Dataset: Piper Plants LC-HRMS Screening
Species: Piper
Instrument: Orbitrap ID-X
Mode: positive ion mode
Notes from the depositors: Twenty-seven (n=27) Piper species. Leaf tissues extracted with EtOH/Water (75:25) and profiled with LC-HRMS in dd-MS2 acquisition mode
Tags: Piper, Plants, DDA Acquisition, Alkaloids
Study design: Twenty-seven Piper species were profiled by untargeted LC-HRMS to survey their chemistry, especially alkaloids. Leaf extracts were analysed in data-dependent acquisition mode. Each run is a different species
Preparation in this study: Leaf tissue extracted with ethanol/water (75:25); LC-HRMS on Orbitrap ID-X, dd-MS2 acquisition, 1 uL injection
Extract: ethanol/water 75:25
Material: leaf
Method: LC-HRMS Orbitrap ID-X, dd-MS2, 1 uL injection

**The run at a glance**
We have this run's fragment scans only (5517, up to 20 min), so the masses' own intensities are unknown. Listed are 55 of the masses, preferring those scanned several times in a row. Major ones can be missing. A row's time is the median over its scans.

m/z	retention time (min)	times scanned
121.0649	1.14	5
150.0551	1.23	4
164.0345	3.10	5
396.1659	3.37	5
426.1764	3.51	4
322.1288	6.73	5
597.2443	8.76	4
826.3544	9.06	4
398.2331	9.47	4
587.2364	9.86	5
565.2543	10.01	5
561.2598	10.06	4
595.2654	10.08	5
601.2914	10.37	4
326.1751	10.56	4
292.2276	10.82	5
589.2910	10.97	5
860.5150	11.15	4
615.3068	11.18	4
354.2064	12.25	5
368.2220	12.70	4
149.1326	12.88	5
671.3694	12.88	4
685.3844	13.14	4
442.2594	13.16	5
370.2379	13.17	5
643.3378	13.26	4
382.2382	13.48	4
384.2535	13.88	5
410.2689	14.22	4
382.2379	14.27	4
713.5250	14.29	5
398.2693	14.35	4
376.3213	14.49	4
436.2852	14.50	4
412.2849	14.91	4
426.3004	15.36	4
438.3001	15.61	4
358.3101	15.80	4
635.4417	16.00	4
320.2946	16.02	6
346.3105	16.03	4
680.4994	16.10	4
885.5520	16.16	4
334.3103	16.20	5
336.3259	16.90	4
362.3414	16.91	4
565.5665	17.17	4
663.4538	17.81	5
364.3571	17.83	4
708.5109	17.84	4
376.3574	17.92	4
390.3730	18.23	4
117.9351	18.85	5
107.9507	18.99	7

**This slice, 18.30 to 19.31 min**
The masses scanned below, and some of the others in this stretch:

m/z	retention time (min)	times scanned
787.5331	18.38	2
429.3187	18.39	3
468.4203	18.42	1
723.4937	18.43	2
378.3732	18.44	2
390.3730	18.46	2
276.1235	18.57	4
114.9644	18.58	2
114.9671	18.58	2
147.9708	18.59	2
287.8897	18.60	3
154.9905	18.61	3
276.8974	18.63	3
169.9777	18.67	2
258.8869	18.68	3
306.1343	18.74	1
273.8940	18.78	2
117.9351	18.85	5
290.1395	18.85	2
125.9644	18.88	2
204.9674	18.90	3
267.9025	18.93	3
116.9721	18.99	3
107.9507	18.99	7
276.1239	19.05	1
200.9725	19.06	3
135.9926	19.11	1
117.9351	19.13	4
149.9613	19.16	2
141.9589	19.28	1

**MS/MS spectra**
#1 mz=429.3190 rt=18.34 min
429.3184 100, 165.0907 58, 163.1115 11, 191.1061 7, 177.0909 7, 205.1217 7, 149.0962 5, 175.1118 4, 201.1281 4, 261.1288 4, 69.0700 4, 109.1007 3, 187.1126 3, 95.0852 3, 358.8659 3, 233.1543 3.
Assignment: Fragments with one fitting formula: 163.1115 C11H15O+, 149.0962 C10H13O+, 109.1007 C8H13+, 95.0852 C7H11+, 69.0700 C5H9+. Candidate ion formulas, none certain: C22H46NaO6+, score 0.23. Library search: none.

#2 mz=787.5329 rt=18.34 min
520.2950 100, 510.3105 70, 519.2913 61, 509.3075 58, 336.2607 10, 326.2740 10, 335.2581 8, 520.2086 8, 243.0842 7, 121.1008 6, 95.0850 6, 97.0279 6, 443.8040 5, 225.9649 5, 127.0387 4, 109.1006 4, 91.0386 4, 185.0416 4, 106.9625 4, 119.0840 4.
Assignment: Ion formula probably C44H76NaO10+. Some main peaks are unassigned, so the spectrum may be mixed.

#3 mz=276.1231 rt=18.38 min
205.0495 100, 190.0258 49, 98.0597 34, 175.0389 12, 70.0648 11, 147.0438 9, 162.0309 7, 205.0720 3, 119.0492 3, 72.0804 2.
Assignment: Ion C15H18NO4+, likely [M+H]+ of C15H17NO4; structure open.
Peak assignments:
m/z 70.0648 C4H8N+
m/z 98.0597 C5H8NO+
m/z 147.0438 C9H7O2+
m/z 175.0389 C10H7O3+
m/z 190.0258 C10H6O4+•
m/z 205.0495 C11H9O4+
Chance of each structure for C15H17NO4 [M+H]+:
COc1cc2c(cc1C=CC(=O)N1CCCC1)OCO2 0.49
COc1cc(C=CC(=O)N2CCCC2)cc2c1OCO2 0.05
not listed 0.46

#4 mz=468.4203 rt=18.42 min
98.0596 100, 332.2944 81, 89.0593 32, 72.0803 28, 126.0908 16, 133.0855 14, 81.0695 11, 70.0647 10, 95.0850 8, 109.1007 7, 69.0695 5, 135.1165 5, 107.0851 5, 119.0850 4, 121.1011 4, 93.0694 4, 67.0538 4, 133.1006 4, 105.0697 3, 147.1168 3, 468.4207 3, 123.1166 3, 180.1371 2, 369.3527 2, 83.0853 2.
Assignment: Fragments with one fitting formula: 133.0855 C6H13O3+, 109.1007 C8H13+, 95.0850 C7H11+, 89.0593 C4H9O2+, 81.0695 C6H9+, 72.0803 C4H10N+, 70.0647 C4H8N+, 69.0695 C5H9+. Possible markers: 89.0593 (polyethylene glycol unit). No confident formula. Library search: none.

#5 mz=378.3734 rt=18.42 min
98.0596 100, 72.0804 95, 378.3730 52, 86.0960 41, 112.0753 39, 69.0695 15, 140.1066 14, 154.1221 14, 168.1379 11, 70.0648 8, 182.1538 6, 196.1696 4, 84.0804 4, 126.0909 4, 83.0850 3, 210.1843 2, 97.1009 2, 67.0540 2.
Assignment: A weak lead: FA 21:1 amide of pyrrolidine, C25H47NO, [M+H]+.
Peak assignments:
m/z 69.0695 C5H9+
m/z 70.0648 C4H8N+
m/z 72.0804 C4H10N+
m/z 86.0960 C5H12N+
m/z 98.0596 C5H8NO+
m/z 112.0753 C6H10NO+
m/z 140.1066 C8H14NO+
m/z 154.1221 C9H16NO+
m/z 168.1379 C10H18NO+
m/z 182.1538 C11H20NO+
m/z 196.1696 C12H22NO+
m/z 378.3730 precursor

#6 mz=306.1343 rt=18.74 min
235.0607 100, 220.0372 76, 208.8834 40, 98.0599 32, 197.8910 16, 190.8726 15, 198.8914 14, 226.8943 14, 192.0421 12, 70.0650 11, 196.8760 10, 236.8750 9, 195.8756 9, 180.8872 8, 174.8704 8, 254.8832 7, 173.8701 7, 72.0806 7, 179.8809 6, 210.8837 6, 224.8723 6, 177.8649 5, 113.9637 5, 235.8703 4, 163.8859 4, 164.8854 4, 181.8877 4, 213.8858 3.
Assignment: [M+H]+ of C16H19NO5; a weak lead is COc1c(C=CC(=O)N2CCCC2)cc2c(c1OC)OCO2 or something close to it.
Peak assignments:
m/z 70.0650 C4H8N+
m/z 72.0806 C4H10N+
m/z 98.0599 C5H8NO+
m/z 192.0421 C10H8O4+•
m/z 220.0372 C11H8O5+•
m/z 235.0607 C12H11O5+
Chance of each structure for C16H19NO5 [M+H]+:
COc1c(C=CC(=O)N2CCCC2)cc2c(c1OC)OCO2 0.15
COc1cc(C=CC(=O)N2CCCC2)c(OC)c2c1OCO2 0.08
COc1c(C(=O)C=CN(C)C)c(OC)c2ccoc2c1OC 0.05
not listed 0.72

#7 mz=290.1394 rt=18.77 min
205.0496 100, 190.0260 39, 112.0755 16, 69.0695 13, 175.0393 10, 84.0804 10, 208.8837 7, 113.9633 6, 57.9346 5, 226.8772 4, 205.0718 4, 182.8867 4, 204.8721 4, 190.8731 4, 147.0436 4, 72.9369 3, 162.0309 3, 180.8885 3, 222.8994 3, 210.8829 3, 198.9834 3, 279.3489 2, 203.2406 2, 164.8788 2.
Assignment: [M+H]+ of C16H19NO4; a weak lead is COc1cc2c(cc1C=CC(=O)N1CCCCC1)OCO2 or something close to it.
Peak assignments:
m/z 69.0695 C5H9+
m/z 84.0804 C5H10N+
m/z 112.0755 C6H10NO+
m/z 175.0393 C10H7O3+
m/z 190.0260 C10H6O4+•
m/z 205.0496 C11H9O4+
Chance of each structure for C16H19NO4 [M+H]+:
COc1cc2c(cc1C=CC(=O)N1CCCCC1)OCO2 0.39
COc1cc(C=CC(=O)N2CCCCC2)cc2c1OCO2 0.04
not listed 0.57

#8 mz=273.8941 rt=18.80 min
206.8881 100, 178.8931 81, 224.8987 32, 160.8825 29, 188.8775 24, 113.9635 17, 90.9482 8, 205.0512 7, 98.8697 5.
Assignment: Reads as inorganic or metal-containing ion.

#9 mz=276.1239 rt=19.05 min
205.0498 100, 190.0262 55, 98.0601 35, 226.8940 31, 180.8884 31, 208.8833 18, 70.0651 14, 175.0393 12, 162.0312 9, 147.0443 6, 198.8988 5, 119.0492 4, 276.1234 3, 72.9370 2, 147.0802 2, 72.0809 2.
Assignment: [M+H]+ of C15H17NO4; a weak lead is COc1cc2c(cc1C=CC(=O)N1CCCC1)OCO2 or something close to it.
Peak assignments:
m/z 70.0651 C4H8N+
m/z 98.0601 C5H8NO+
m/z 147.0443 C9H7O2+
m/z 175.0393 C10H7O3+
m/z 190.0262 C10H6O4+•
m/z 205.0498 C11H9O4+
m/z 276.1234 precursor
Chance of each structure for C15H17NO4 [M+H]+:
COc1cc2c(cc1C=CC(=O)N1CCCC1)OCO2 0.20
COc1cc(C=CC(=O)N2CCCC2)cc2c1OCO2 0.05
not listed 0.75

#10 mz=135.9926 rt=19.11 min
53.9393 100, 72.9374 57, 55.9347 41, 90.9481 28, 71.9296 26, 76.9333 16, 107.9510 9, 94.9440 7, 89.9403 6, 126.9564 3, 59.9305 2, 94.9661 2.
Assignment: Reads as inorganic or metal-containing ion.

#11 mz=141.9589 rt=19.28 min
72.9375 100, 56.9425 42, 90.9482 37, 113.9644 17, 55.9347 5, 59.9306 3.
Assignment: Reads as inorganic or metal-containing ion.

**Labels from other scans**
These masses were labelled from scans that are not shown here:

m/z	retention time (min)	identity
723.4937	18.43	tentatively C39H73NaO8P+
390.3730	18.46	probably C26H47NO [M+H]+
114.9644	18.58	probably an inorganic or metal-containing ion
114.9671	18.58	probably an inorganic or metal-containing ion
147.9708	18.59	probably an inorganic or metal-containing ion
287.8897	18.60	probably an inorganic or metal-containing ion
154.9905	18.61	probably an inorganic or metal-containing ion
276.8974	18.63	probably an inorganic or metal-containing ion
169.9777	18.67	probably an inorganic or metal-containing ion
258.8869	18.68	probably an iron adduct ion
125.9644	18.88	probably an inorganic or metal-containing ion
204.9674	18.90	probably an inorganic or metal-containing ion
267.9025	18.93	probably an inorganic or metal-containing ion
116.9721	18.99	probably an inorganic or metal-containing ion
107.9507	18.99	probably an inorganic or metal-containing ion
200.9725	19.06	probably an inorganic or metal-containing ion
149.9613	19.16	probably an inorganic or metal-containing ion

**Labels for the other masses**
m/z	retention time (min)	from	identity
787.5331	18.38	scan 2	tentatively C44H76NaO10+ (the spectrum may be mixed)
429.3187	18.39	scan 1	no label
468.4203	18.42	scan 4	no label
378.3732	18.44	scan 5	tentatively FA 21:1 amide of pyrrolidine, C25H47NO [M+H]+
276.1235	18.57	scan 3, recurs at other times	probably C15H17NO4 [M+H]+ (perhaps background, or a peak's tail)
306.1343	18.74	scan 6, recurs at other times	tentatively COc1c(C=CC(=O)N2CCCC2)cc2c(c1OC)OCO2 or an isomer, C16H19NO5 [M+H]+ (perhaps background, or a peak's tail)
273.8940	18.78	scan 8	probably an inorganic or metal-containing ion
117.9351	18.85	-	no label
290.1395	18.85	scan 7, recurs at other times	tentatively COc1cc2c(cc1C=CC(=O)N1CCCCC1)OCO2 or an isomer, C16H19NO4 [M+H]+ (perhaps background, or a peak's tail)
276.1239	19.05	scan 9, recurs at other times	tentatively COc1cc2c(cc1C=CC(=O)N1CCCC1)OCO2 or an isomer, C15H17NO4 [M+H]+ (perhaps background, or a peak's tail)
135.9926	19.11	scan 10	probably an inorganic or metal-containing ion
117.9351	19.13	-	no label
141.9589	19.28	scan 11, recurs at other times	probably an inorganic or metal-containing ion (perhaps background, or a peak's tail)